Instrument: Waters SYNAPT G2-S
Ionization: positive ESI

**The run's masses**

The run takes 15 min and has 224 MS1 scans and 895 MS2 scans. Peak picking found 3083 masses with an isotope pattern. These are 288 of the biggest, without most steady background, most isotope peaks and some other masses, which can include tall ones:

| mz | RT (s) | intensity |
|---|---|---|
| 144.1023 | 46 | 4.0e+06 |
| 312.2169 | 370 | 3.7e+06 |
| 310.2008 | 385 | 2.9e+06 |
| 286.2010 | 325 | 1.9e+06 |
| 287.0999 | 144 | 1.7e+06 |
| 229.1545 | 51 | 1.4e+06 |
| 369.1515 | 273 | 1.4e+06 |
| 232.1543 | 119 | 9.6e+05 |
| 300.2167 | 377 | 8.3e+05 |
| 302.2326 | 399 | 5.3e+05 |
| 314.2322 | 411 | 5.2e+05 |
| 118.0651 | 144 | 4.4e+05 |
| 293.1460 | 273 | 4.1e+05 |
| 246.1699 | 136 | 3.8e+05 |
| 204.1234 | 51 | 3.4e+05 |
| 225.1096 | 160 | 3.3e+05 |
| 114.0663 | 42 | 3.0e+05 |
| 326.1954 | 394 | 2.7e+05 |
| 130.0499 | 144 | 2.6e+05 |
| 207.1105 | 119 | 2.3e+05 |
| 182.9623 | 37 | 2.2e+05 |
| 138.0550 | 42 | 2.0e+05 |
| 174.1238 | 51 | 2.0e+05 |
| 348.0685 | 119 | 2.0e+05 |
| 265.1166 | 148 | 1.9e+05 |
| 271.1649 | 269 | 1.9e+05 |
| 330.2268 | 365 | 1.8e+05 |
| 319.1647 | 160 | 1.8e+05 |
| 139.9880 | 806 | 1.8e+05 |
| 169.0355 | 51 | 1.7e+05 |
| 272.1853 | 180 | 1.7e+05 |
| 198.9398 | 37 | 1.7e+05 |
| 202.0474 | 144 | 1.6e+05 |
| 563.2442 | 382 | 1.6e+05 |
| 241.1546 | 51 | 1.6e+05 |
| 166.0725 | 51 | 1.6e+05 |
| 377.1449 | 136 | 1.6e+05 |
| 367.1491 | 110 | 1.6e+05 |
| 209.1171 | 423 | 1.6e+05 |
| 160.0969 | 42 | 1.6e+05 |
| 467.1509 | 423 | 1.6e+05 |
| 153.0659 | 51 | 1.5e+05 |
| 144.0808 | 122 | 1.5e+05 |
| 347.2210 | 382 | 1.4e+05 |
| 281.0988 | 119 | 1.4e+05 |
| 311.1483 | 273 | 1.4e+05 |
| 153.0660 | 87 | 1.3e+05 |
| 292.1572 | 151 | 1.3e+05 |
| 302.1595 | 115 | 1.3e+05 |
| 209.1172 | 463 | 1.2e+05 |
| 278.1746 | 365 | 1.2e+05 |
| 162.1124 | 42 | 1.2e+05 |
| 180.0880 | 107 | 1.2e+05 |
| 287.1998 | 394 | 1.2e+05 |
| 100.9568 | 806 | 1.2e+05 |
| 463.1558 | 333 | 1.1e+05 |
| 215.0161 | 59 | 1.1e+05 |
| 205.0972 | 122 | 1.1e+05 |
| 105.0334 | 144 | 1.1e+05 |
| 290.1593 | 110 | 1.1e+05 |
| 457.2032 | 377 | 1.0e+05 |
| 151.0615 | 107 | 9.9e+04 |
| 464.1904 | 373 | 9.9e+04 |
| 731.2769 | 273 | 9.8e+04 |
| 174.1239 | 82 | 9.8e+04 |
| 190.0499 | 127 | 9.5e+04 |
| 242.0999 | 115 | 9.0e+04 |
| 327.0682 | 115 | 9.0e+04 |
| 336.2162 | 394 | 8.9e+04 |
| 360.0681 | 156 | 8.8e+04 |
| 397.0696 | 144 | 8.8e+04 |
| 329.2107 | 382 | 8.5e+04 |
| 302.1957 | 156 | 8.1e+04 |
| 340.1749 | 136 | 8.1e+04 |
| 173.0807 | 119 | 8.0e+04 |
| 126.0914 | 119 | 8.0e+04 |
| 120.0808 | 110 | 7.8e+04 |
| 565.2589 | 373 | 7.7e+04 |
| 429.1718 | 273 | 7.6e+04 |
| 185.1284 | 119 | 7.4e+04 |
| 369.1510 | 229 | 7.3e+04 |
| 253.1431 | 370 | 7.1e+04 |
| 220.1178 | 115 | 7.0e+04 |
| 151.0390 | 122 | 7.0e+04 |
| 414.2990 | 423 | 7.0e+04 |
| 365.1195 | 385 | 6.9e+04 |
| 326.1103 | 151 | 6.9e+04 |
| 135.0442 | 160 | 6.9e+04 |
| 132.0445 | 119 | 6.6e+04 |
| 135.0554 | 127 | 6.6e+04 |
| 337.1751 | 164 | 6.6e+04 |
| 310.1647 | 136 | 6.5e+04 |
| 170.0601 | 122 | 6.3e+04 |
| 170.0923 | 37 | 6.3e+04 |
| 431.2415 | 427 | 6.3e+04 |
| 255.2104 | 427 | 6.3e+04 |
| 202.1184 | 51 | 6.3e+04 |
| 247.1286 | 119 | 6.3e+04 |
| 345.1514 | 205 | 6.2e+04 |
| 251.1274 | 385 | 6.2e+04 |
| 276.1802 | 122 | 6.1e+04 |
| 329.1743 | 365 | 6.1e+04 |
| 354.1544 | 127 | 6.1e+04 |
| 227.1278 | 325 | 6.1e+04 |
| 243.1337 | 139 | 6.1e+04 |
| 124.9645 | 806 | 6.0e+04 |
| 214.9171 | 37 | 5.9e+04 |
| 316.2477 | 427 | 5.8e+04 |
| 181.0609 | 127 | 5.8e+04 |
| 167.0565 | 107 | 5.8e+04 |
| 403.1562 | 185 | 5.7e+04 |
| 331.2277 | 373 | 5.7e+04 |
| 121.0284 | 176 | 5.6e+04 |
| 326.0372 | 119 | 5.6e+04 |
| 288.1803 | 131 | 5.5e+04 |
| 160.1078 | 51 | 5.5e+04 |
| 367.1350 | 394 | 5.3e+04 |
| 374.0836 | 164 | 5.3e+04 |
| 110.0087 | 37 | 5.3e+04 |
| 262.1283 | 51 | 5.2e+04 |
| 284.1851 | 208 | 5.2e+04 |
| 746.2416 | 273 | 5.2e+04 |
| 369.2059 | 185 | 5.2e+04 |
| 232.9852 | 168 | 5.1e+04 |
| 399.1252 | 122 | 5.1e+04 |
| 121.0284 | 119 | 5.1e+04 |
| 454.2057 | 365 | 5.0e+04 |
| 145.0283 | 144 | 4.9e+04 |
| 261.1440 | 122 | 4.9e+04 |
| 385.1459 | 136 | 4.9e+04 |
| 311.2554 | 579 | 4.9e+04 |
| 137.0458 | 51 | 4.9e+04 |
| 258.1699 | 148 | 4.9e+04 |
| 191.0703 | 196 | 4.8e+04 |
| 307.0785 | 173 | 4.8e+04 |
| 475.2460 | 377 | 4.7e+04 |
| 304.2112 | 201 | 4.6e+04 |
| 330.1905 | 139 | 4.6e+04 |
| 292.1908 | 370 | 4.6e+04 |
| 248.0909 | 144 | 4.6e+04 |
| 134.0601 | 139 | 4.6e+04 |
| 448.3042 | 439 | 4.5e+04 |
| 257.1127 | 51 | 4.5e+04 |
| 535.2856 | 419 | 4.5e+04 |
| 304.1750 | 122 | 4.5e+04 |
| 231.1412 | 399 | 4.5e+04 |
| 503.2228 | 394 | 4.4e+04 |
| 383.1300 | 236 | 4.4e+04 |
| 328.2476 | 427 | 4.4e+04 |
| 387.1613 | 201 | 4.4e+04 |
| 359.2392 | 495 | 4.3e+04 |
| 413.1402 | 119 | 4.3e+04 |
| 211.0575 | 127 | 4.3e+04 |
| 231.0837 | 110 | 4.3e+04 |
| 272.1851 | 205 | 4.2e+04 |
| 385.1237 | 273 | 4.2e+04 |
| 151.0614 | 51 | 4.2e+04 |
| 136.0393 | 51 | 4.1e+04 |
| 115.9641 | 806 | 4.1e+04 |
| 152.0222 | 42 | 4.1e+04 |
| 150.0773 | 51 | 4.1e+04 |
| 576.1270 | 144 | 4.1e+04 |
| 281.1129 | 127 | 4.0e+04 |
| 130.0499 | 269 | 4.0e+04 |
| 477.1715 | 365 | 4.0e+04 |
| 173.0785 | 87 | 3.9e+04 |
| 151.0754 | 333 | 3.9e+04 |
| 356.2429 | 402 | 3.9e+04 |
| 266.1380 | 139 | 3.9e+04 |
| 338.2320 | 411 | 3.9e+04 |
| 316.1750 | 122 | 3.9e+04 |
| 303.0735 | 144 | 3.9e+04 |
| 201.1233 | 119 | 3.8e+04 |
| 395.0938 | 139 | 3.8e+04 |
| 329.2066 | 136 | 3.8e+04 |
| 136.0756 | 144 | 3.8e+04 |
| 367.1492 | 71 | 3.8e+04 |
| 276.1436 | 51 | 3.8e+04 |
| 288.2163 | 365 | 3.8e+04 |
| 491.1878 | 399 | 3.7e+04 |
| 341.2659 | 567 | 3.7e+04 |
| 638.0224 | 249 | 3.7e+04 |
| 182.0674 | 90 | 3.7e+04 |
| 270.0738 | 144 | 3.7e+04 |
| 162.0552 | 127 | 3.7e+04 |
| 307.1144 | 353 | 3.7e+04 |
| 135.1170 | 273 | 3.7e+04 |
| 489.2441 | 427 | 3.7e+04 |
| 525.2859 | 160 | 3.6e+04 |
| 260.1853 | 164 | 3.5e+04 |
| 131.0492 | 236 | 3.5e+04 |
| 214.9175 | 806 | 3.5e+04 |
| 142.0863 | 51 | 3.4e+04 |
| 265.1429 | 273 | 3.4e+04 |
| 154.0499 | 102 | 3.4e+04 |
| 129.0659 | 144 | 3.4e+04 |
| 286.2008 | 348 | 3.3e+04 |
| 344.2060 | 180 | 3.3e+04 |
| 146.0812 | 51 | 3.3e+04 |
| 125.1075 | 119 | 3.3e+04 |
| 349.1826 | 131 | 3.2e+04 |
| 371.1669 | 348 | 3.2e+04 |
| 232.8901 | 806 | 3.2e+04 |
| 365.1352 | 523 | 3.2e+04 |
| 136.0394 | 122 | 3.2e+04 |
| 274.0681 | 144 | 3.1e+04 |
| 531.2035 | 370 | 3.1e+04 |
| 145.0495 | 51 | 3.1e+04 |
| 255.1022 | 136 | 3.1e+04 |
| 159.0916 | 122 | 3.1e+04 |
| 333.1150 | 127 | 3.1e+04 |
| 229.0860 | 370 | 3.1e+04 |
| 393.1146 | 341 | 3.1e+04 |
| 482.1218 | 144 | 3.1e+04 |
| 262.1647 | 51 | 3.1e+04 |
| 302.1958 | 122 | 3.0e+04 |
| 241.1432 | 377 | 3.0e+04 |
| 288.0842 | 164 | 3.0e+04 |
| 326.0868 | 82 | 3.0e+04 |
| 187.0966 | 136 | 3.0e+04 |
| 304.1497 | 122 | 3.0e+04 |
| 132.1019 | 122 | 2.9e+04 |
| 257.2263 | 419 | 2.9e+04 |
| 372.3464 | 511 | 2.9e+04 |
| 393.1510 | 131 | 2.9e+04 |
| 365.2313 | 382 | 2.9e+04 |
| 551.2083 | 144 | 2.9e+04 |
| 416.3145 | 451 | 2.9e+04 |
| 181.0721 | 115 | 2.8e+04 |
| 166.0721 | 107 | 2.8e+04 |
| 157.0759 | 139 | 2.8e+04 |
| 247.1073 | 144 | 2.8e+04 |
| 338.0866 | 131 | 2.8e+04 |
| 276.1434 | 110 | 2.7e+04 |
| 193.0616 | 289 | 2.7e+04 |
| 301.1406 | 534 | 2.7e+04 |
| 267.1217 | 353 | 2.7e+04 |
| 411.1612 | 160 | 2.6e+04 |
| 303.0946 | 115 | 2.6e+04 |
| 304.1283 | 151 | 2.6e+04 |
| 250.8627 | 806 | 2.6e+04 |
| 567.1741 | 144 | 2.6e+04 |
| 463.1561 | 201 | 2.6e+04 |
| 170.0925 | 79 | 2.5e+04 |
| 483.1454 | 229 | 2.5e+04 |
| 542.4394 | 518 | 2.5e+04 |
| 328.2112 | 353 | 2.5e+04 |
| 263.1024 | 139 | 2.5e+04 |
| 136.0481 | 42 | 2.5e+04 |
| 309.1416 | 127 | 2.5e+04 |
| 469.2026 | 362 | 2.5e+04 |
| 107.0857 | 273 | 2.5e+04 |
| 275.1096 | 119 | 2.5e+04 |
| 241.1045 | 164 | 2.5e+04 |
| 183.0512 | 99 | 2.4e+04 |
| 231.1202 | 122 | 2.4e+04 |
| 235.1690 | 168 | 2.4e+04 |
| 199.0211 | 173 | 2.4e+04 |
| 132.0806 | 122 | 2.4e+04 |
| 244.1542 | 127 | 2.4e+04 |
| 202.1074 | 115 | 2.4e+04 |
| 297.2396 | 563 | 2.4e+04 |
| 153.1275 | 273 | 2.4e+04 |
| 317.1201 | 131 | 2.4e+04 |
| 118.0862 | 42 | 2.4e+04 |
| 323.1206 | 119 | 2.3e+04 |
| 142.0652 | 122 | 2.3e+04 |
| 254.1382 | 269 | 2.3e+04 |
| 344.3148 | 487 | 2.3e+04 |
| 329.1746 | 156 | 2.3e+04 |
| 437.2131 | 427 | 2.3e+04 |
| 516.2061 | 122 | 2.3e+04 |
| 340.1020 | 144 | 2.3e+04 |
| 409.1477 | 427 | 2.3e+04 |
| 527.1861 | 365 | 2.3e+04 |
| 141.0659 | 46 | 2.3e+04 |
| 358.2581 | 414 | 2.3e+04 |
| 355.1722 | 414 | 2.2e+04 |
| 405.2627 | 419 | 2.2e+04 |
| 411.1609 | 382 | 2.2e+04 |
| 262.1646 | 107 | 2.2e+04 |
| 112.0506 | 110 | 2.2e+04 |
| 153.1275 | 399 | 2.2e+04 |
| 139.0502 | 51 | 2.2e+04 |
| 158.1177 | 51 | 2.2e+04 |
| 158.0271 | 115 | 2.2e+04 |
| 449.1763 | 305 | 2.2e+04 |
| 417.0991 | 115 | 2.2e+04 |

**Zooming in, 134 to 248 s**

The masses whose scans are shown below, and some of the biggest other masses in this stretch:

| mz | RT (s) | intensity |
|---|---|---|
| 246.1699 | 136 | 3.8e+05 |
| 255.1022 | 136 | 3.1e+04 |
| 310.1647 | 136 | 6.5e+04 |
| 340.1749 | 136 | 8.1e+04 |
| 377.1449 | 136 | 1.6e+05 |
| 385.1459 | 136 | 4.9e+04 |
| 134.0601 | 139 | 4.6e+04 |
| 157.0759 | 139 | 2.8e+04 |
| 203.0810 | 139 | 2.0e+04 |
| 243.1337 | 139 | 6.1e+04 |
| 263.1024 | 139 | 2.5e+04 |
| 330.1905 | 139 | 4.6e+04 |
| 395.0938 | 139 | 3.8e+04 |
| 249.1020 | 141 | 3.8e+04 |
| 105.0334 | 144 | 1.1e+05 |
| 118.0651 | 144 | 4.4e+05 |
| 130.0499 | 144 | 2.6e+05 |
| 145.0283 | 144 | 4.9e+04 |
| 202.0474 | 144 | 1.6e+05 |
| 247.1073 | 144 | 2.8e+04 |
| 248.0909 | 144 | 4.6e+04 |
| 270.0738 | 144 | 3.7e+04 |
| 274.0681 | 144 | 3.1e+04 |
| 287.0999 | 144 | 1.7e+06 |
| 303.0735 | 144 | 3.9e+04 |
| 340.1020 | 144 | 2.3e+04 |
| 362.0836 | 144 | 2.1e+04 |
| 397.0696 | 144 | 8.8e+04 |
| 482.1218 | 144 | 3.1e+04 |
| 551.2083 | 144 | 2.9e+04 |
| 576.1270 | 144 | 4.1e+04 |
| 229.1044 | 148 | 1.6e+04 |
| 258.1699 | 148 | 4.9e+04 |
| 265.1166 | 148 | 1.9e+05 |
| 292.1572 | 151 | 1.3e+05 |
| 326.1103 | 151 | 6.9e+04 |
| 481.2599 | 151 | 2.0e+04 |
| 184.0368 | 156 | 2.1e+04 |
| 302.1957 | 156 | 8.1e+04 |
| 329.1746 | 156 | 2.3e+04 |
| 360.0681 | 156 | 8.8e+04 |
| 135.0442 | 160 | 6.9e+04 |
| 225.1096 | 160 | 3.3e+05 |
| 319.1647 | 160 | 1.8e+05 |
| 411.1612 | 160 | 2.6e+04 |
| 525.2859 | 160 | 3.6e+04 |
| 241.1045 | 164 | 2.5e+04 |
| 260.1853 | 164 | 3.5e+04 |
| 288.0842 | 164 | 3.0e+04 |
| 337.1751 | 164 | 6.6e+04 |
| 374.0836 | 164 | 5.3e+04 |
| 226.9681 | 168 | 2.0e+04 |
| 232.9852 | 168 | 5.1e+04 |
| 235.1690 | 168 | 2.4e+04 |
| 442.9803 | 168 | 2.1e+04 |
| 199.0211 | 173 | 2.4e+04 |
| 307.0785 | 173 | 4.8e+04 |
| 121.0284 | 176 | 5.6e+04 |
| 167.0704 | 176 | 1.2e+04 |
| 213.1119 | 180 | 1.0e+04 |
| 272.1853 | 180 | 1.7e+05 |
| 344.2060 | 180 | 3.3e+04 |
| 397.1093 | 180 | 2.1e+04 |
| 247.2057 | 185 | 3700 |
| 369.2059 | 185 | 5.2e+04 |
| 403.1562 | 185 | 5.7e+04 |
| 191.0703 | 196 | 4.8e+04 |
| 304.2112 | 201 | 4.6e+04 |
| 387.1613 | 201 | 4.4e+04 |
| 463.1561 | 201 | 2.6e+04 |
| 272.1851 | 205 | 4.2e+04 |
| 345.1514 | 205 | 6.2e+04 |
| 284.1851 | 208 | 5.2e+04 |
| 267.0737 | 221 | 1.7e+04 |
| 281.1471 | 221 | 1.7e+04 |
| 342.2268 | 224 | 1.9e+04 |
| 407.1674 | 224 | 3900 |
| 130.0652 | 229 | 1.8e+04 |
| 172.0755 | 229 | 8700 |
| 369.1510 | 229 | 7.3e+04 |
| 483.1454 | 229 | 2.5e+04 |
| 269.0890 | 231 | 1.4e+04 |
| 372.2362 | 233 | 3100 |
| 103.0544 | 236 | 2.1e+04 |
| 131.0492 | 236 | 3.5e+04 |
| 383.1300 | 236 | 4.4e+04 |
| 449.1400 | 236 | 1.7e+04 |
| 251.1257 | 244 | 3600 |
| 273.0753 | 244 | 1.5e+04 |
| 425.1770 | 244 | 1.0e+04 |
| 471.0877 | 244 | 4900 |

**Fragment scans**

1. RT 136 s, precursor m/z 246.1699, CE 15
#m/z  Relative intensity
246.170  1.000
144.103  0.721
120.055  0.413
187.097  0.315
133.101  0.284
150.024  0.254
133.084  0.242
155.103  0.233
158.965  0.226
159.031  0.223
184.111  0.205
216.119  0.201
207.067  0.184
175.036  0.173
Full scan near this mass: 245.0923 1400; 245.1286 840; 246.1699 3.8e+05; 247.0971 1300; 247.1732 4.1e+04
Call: Tentative composition C12H24NO4+. Much of the strong signal is not assigned to this ion.

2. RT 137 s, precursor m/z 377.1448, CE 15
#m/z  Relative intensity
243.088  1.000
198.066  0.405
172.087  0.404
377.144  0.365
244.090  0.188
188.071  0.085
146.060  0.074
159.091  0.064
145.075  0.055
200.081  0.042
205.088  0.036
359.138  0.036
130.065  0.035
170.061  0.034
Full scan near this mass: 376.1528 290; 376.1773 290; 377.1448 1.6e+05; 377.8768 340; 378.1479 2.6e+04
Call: Likely Riboflavin, Cc1cc2nc3c(=O)[nH]c(=O)nc-3n(CC(O)C(O)C(O)CO)c2cc1C (C17H20N4O6, [M+H]+). Confidence 0.87. Likely class: Pteridines and derivatives.
Peaks:
- 377.144 = C17H21N4O6+ (precursor)
- 200.081 = C11H10N3O+
- 198.066 = C11H8N3O+
- 188.071 = C11H10NO2+
- 172.087 = C10H10N3+
- 159.091 = C10H11N2+
- 146.060 = C9H8NO+
- 145.075 = C9H9N2+
Ranked candidates for C17H20N4O6 [M+H]+:
- Riboflavin, Cc1cc2nc3c(=O)[nH]c(=O)nc-3n(CC(O)C(O)C(O)CO)c2cc1C 87%
- other 13%

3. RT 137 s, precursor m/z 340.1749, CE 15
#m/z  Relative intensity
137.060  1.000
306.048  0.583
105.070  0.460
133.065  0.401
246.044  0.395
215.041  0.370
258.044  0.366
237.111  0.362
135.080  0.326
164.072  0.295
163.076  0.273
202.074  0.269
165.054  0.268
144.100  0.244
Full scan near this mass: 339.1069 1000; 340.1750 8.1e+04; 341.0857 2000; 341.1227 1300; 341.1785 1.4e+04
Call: Ion formula C17H26NO6+; adduct and structure open. A better scan would help confirm this.

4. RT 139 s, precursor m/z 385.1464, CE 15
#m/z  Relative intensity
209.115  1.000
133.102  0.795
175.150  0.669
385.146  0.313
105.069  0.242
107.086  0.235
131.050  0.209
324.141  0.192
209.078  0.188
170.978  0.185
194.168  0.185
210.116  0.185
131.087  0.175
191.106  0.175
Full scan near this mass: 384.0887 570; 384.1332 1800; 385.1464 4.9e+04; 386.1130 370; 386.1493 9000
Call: Tentative composition C16H26NaO9+. A better scan would help confirm this. Confidence 0.80.
Peaks:
- 385.146 = C16H26NaO9+ (precursor)
- 209.115 = C10H18NaO3+
- 209.078 = C9H14NaO4+
- 175.150 = C13H19+
- 133.102 = C10H13+
- 131.087 = C10H11+
- 131.050 = C9H7O+
- 107.086 = C8H11+

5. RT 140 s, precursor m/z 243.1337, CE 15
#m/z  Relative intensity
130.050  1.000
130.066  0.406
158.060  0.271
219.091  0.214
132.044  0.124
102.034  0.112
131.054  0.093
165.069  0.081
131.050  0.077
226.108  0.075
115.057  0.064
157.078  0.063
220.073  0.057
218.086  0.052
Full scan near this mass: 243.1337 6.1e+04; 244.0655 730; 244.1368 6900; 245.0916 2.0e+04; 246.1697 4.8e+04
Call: Likely formula C11H18N2O4 ([M+H]+, ion C11H19N2O4+). Confidence 0.90. Likely class: Carboxylic acids and derivatives.
Peaks:
- 226.108 = C11H16NO4+ (loss of NH3)
- 158.060 = C10H8NO+
- 132.044 = C8H6NO+
- 130.066 = C9H8N+
- 130.050 = C5H8NO3+
- 102.034 = C7H4N+
Ranked candidates for C11H18N2O4 [M+H]+:
- C=CCCCC(=O)NC(CCC(N)=O)C(=O)O (in silico) 16%
- other 84%

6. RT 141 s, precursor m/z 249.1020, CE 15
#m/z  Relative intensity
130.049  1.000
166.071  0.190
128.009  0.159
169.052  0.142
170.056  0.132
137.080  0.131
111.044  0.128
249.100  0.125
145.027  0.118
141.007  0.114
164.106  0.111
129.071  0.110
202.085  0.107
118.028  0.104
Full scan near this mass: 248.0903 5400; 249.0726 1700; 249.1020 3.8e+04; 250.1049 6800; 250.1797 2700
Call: Ion formula C16H13N2O+; adduct and structure open. A better scan would help confirm this. Much of the strong signal is not assigned to this ion.

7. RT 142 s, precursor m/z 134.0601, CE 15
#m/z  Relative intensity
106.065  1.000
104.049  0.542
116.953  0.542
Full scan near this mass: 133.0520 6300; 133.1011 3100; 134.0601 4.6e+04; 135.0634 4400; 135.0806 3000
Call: Likely formula C8H7NO ([M+H]+, ion C8H8NO+). Confidence 0.73.
Peaks:
- 106.065 = C7H8N+ (loss of CO)
- 104.049 = C7H6N+ (loss of CH2O)
Ranked candidates for C8H7NO [M+H]+:
- Isoindolin-1-one, OC1=NCc2ccccc21 25%
- 2-ethynyl-3,4-dihydropyridine-5-carbaldehyde, C#CC1=NC=C(C=O)CC1 9%
- other 66%

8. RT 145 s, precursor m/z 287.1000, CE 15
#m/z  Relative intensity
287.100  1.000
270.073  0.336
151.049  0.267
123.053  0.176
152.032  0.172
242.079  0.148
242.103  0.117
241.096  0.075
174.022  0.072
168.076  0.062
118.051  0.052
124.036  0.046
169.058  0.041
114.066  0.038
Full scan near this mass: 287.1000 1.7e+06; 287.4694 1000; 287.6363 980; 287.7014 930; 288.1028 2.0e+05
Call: Likely Phenylacetylglutamine, NC(=O)CCC(NC(=O)Cc1ccccc1)C(=O)O (C13H16N2O4, [M+Na]+). Confidence 0.78. Likely class: Carboxylic acids and derivatives.
Peaks:
- 287.100 = C13H16N2NaO4+ (precursor)
- 270.073 = C13H13NNaO4+ (loss of NH3)
- 242.079 = C12H13NNaO3+ (loss of CH3NO)
- 241.096 = C12H14N2NaO2+ (loss of CH2O2)
- 169.058 = C5H10N2NaO3+
- 152.032 = C5H7NNaO3+
- 151.049 = C5H8N2NaO2+
- 124.036 = C4H7NNaO2+
- 123.053 = C4H8N2NaO+
- 118.051 = C4H8NO3+
Ranked candidates for C13H16N2O4 [M+Na]+:
- Phenylacetylglutamine, NC(=O)CCC(NC(=O)Cc1ccccc1)C(=O)O 78%
- other 22%

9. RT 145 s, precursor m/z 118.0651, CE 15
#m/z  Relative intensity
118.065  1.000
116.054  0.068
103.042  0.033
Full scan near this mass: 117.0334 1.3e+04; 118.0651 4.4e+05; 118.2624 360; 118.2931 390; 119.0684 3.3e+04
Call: Tentative composition C8H8N+. A better scan would help confirm this.

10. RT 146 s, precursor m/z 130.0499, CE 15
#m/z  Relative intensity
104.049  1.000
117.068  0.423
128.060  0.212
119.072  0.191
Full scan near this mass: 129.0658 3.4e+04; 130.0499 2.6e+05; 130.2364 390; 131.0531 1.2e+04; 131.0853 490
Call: Tentative composition C5H8NO3+. Much of the strong signal is not assigned to this ion.

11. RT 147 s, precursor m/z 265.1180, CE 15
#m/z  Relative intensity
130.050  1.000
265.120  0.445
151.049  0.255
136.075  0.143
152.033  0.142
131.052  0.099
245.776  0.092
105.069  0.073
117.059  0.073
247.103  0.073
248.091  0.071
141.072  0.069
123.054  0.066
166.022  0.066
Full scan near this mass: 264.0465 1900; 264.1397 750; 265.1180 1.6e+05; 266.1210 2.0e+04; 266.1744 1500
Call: Elutes with scan 8, and the two masses fit one molecule, C13H16N2O4, as [M+Na]+ there and [M+H]+ here. The ion is then C13H17N2O4+.
Peaks:
- 265.120 = C13H17N2O4+ (precursor)
- 248.091 = C13H14NO4+ (loss of NH3)
- 152.033 = C7H6NO3+
- 136.075 = C8H10NO+
- 130.050 = C5H8NO3+
- 123.054 = C6H7N2O+
- 105.069 = C8H9+
Ranked candidates for C13H16N2O4 [M+H]+:
- Phenylacetylglutamine, NC(=O)CCC(NC(=O)Cc1ccccc1)C(=O)O 28%
- other 72%

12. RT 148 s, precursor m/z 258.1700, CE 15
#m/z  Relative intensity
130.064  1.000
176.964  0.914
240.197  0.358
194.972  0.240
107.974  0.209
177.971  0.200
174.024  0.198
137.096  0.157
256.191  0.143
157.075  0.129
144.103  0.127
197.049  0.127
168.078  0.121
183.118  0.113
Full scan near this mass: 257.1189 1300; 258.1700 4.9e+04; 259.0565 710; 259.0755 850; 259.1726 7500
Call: Tentative composition C13H24NO4+. Another ion of the same compound would help confirm this. Much of the strong signal is not assigned to this ion.

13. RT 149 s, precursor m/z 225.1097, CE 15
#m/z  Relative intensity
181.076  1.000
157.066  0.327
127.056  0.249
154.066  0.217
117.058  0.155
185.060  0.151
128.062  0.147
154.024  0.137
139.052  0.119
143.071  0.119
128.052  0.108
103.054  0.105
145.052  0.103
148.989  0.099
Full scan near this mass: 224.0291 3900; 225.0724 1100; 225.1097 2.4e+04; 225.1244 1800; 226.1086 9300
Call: No confident formula. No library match.

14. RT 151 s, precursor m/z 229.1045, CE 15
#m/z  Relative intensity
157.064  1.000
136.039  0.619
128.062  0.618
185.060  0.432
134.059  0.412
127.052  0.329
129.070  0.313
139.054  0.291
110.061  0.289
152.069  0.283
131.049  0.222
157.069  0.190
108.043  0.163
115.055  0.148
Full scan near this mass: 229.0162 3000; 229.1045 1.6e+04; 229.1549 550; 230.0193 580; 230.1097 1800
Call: By mass alone: 129.070 C10H9+, 115.055 C9H7+. No confident formula. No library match.

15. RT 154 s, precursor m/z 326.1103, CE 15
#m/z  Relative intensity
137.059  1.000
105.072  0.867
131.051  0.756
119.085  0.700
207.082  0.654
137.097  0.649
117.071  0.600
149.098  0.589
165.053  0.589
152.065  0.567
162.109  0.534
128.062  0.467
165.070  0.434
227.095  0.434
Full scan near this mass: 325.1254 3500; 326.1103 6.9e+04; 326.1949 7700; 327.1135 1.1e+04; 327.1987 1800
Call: Likely indol-3-ylacetylglutamine, NC(=O)CCC(NC(=O)Cc1c[nH]c2ccccc12)C(=O)O (C15H17N3O4, [M+Na]+). A better scan would help confirm this. Confidence 0.70.
Peaks:
- 165.070 = C13H9+
- 165.053 = C7H10NaO3+
- 152.065 = C3H10N3O4+
- 137.097 = C9H13O+
- 137.059 = C8H9O2+
- 119.085 = C9H11+
- 117.071 = C9H9+
Ranked candidates for C15H17N3O4 [M+Na]+:
- indol-3-ylacetylglutamine, NC(=O)CCC(NC(=O)Cc1c[nH]c2ccccc12)C(=O)O 70%
- NC(=O)CCC(NC(=O)Cc1cc2ccccc2[nH]1)C(=O)O 3%
- other 27%

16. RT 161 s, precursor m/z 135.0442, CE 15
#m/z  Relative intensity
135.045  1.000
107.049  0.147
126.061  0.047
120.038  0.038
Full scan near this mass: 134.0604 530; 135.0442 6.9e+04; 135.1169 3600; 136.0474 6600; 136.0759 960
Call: Ion formula C8H7O2+; adduct and structure open. Confidence 0.98.
Peaks:
- 135.045 = C8H7O2+ (precursor)
- 107.049 = C7H7O+ (loss of CO)
Ranked candidates for C8H6O2 [M+H]+:
- Phthalaldehyde, O=Cc1ccccc1C=O 25%
- other 75%

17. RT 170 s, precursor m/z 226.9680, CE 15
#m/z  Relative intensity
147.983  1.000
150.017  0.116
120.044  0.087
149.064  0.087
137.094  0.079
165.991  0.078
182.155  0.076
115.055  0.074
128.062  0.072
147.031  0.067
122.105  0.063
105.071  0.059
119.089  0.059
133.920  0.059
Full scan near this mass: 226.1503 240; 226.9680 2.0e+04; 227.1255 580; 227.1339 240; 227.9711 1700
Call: No confident formula. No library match.

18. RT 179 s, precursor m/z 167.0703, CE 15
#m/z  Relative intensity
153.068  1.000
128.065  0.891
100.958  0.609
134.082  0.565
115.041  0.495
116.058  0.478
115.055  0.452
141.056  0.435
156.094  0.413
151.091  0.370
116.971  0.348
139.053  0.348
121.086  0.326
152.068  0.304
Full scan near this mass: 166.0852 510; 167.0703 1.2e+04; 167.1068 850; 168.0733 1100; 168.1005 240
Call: Tentative composition C9H11O3+. A better scan would help confirm this. Much of the strong signal is not assigned to this ion.

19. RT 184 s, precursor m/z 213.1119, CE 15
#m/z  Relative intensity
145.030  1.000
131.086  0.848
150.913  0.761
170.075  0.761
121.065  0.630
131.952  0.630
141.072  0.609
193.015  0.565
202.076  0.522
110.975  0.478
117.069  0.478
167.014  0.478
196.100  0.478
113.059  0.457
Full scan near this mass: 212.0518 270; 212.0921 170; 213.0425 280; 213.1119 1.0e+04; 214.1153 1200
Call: Tentative composition C11H17O4+. A better scan would help confirm this. Much of the strong signal is not assigned to this ion.

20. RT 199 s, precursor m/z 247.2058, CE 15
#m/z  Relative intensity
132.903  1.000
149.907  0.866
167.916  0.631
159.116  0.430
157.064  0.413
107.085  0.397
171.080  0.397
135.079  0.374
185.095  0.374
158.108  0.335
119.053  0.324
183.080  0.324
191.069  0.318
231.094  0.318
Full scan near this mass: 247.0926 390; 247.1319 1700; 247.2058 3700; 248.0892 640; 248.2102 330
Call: No confident formula. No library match. The spectrum may be mixed.

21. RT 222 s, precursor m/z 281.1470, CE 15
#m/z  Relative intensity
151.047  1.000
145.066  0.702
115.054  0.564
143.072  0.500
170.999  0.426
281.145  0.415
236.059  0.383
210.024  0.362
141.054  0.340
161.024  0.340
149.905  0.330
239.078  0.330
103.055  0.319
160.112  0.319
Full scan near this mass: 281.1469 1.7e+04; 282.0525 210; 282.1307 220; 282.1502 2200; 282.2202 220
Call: Tentative composition C12H22N2NaO4+. Another ion of the same compound would help confirm this. Much of the strong signal is not assigned to this ion.

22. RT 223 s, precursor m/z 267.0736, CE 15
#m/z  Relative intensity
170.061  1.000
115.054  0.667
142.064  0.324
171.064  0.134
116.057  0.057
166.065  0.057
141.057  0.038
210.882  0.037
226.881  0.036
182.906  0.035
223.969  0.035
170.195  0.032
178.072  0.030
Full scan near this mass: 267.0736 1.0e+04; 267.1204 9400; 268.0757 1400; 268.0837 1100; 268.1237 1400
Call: Tentative composition C13H12N2NaO3+. Confidence 0.78. The spectrum may be mixed.
Peaks:
- 170.061 = C11H8NO+ (loss of C2H4NNaO2)
- 166.065 = C12H8N+
- 142.064 = C8H9NNa+
- 115.054 = C9H7+
Ranked candidates for C13H12N2O3 [M+Na]+:
- 2-[3-(1H-indol-2-yl)prop-2-enoylamino]acetic acid, O=C(O)CNC(=O)C=Cc1cc2ccccc2[nH]1 15%
- Indolyl-3-acryloylglycine, O=C(O)CNC(=O)C=Cc1c[nH]c2ccccc12 5%
- other 80%

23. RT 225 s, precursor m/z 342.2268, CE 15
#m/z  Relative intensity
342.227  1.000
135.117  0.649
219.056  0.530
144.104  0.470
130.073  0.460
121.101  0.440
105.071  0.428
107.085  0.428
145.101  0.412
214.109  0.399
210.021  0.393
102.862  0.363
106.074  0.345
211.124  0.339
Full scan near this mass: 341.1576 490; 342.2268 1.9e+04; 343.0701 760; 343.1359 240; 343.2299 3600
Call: Tentative composition C18H32NO5+. A better scan would help confirm this. Much of the strong signal is not assigned to this ion.

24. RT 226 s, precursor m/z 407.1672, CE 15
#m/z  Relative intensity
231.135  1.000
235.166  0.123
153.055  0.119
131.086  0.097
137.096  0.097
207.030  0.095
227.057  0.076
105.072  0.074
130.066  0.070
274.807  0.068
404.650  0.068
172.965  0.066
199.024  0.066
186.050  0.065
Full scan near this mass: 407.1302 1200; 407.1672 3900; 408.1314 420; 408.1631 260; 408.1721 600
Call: Tentative composition C19H28NaO8+. This spectrum alone may not be enough to confirm it. Confidence 0.80.
Peaks:
- 235.166 = C13H24NaO2+
- 231.135 = C13H20NaO2+
- 207.030 = C10H7O5+
- 199.024 = C8H7O6+
- 153.055 = C8H9O3+
- 137.096 = C9H13O+
- 131.086 = C10H11+

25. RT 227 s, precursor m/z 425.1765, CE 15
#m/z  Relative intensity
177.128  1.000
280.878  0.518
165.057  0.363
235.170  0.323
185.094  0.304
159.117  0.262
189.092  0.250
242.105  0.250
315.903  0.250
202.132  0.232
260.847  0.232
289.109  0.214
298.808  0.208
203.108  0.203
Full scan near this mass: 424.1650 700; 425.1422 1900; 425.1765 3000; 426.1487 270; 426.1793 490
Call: By mass alone: 159.117 C12H15+. No confident formula. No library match. The spectrum may be mixed.

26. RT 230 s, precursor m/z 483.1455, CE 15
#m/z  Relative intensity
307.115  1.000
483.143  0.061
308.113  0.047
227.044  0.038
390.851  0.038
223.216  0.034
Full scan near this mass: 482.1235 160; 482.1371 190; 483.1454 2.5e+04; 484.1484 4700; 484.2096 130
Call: Tentative composition C20H28NaO12+. Confidence 0.76.
Peaks:
- 483.143 = C20H28NaO12+ (precursor)
- 307.115 = C14H20NaO6+

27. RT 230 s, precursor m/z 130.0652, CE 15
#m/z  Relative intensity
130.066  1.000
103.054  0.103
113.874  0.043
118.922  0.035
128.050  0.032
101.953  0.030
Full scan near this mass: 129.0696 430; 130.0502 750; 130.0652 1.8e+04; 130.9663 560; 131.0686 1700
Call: Ion formula C9H8N+; adduct and structure open.

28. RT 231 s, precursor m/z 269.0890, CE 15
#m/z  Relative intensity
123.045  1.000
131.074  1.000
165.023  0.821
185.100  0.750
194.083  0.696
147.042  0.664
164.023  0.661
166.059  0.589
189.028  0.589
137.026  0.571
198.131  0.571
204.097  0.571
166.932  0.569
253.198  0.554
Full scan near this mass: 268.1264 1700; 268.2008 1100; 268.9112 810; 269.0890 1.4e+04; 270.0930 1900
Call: Tentative composition C13H14N2NaO3+. Another ion of the same compound would help confirm this. Much of the strong signal is not assigned to this ion.

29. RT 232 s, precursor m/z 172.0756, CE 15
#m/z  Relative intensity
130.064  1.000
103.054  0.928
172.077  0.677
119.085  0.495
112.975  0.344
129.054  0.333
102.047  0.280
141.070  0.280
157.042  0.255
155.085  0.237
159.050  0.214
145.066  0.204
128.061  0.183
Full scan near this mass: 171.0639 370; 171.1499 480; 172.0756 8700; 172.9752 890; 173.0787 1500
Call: Tentative composition C11H10NO+. Confidence 0.64.
Peaks:
- 172.077 = C11H10NO+ (precursor)
- 130.064 = C9H8N+ (loss of C2H2O)
- 103.054 = C8H7+ (loss of C3H3NO)
Ranked candidates for C11H9NO [M+H]+:
- 1,4-benzoxazonine, C1=Cc2ccccc2OC=CN=C1 11%
- 1-(2-methylideneindol-3-yl)ethanone, C=C1N=c2ccccc2=C1C(C)=O 5%
- 3-methyl-4H-indeno[1,2-c][1,2]oxazole, Cc1onc2c1Cc1ccccc1-2 3%
- other 81%

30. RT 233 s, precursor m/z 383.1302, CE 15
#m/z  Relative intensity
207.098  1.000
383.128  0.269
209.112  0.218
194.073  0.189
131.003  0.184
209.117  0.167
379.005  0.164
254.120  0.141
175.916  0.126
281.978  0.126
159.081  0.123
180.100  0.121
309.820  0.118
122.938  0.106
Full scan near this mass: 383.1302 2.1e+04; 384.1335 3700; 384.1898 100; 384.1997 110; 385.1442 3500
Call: Likely formula C16H24O9 ([M+Na]+, ion C16H24NaO9+). A better scan would help confirm this. Confidence 0.71.
Peaks:
- 383.128 = C16H24NaO9+ (precursor)
- 207.098 = C10H16NaO3+
- 159.081 = C11H11O+

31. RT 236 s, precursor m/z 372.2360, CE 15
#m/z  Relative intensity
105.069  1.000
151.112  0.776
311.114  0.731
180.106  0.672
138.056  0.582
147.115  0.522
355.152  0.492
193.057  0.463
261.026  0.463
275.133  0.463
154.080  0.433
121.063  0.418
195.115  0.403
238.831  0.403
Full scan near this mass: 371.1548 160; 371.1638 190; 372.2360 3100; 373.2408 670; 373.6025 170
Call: Tentative composition C19H34NO6+. Another ion of the same compound would help confirm this. Much of the strong signal is not assigned to this ion.

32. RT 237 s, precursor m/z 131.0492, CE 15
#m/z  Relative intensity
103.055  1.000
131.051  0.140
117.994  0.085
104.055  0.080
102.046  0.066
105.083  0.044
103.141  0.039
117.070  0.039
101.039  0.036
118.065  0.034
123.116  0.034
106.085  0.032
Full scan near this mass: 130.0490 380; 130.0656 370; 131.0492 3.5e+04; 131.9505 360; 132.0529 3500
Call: Ion formula C9H7O+; adduct and structure open. A better scan would help confirm this. Confidence 0.95.
Peaks:
- 131.051 = C9H7O+ (precursor)
- 103.055 = C8H7+ (loss of CO)

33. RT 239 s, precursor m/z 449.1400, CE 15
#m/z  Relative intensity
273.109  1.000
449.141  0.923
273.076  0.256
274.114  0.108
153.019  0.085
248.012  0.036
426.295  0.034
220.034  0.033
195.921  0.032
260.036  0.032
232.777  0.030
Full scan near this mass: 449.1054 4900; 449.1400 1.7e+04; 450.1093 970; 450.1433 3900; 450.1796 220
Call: Likely formula C20H26O10 ([M+Na]+, ion C20H26NaO10+). Confidence 0.75.
Peaks:
- 449.141 = C20H26NaO10+ (precursor)
- 273.109 = C14H18NaO4+
- 153.019 = C7H5O4+

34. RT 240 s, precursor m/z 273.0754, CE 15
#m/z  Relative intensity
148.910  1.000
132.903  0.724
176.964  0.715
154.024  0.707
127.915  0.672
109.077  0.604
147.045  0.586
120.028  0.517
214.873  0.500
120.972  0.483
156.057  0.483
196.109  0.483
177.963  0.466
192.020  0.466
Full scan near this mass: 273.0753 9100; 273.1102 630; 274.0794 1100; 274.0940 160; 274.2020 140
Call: Ion formula C15H13O5+; adduct and structure open. A better scan would help confirm this. Much of the strong signal is not assigned to this ion.

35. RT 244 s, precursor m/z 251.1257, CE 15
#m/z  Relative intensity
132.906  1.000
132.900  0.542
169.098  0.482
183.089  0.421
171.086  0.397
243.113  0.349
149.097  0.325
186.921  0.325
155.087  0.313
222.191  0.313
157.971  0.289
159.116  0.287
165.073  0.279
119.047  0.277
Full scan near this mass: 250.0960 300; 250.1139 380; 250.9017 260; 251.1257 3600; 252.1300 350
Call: Tentative composition C14H19O4+. Another ion of the same compound would help confirm this. Much of the strong signal is not assigned to this ion.

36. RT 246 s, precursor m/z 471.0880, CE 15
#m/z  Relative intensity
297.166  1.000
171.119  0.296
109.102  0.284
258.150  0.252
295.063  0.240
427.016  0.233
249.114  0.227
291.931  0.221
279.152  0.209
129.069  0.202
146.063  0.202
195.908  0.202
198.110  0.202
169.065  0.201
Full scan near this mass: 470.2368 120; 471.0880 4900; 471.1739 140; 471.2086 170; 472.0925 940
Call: Tentative composition C21H20NaO11+. Another ion of the same compound would help confirm this. Much of the strong signal is not assigned to this ion.

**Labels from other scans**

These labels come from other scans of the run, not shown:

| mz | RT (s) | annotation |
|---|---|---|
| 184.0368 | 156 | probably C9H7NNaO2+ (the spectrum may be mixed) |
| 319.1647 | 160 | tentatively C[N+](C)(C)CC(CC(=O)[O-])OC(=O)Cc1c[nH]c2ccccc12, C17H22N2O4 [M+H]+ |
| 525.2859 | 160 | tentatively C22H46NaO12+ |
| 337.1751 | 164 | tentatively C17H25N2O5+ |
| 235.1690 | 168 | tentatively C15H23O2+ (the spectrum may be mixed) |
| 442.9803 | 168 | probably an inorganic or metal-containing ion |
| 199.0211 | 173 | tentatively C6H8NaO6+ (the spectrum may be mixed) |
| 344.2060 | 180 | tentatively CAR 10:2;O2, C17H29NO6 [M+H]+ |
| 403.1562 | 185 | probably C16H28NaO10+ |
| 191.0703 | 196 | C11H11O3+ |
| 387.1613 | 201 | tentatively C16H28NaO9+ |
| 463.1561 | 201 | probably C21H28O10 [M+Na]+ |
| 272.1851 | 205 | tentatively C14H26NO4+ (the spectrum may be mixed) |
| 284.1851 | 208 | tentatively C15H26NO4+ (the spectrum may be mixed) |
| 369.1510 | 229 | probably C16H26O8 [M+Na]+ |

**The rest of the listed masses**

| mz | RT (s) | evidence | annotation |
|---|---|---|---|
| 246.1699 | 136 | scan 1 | tentatively C12H24NO4+ (the spectrum may be mixed) |
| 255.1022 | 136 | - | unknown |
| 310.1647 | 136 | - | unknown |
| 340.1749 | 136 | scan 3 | probably C17H26NO6+ |
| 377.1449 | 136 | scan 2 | likely Riboflavin, C17H20N4O6 [M+H]+ |
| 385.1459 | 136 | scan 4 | tentatively C16H26NaO9+ |
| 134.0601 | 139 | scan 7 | probably C8H7NO [M+H]+ |
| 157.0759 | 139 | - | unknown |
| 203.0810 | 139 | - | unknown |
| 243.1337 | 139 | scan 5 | probably C11H18N2O4 [M+H]+ |
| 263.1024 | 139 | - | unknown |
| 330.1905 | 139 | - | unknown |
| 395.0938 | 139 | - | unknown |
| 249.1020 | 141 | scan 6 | probably C16H13N2O+ (the spectrum may be mixed) |
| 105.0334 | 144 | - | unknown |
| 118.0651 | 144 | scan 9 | tentatively C8H8N+ |
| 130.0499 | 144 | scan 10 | tentatively C5H8NO3+ (the spectrum may be mixed) |
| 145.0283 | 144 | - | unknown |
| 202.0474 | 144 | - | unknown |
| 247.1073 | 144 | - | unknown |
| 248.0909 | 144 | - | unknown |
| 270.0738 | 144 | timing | probably an in-source fragment of the molecule that gives 287.0999 (likely Phenylacetylglutamine) |
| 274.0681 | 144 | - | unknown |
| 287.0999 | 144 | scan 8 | likely Phenylacetylglutamine, C13H16N2O4 [M+Na]+ |
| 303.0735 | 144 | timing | probably [M+K]+ of the molecule that gives 287.0999 (likely Phenylacetylglutamine) |
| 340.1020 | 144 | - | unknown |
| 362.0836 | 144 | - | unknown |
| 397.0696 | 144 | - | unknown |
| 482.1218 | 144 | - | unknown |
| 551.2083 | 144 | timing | probably [2M+Na]+ of the molecule that gives 287.0999 (likely Phenylacetylglutamine) |
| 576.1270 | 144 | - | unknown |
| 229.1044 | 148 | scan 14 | unknown |
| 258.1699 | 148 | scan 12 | tentatively C13H24NO4+ (the spectrum may be mixed) |
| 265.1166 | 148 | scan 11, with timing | probably [M+H]+ of the molecule that gives 287.0999 (likely Phenylacetylglutamine) |
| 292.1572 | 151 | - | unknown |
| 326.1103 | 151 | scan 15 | likely indol-3-ylacetylglutamine, C15H17N3O4 [M+Na]+ |
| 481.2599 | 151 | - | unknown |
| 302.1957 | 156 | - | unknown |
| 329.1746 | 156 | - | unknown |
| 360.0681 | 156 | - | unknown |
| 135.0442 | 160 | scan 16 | C8H7O2+ |
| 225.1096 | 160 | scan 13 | unknown |
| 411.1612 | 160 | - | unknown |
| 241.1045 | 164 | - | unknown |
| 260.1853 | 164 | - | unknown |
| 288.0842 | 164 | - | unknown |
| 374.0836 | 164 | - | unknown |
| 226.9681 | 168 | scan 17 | unknown |
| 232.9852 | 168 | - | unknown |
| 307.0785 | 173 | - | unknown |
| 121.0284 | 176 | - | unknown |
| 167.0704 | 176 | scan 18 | tentatively C9H11O3+ (the spectrum may be mixed) |
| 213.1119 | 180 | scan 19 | tentatively C11H17O4+ (the spectrum may be mixed) |
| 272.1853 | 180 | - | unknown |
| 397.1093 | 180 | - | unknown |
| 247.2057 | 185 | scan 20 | unknown |
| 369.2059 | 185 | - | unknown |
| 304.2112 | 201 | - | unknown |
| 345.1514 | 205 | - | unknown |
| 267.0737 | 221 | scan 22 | tentatively C13H12N2NaO3+ (the spectrum may be mixed) |
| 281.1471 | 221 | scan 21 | tentatively C12H22N2NaO4+ (the spectrum may be mixed) |
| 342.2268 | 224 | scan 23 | tentatively C18H32NO5+ (the spectrum may be mixed) |
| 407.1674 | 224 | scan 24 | tentatively C19H28NaO8+ |
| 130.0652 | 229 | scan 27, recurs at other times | probably C9H8N+ (perhaps background, or a peak's tail) |
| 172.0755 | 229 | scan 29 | tentatively C11H10NO+ |
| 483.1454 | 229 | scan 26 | tentatively C20H28NaO12+ |
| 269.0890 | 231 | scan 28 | tentatively C13H14N2NaO3+ (the spectrum may be mixed) |
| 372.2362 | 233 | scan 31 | tentatively C19H34NO6+ (the spectrum may be mixed) |
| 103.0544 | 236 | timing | probably an in-source fragment of the molecule that gives 131.0492 (C9H7O+) |
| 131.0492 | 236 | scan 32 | probably C9H7O+ |
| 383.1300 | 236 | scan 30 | probably C16H24O9 [M+Na]+ |
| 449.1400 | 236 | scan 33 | probably C20H26O10 [M+Na]+ |
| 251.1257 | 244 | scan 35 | tentatively C14H19O4+ (the spectrum may be mixed) |
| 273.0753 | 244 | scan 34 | probably C15H13O5+ (the spectrum may be mixed) |
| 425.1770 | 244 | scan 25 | unknown |
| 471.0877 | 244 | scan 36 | tentatively C21H20NaO11+ (the spectrum may be mixed) |

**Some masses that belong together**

- At 144 s, 5 masses probably come from one molecule, likely Phenylacetylglutamine (C13H16N2O4): 287.0999 [M+Na]+, 265.1166 [M+H]+, 303.0735 [M+K]+, 551.2083 [2M+Na]+ and 270.0738 fragment.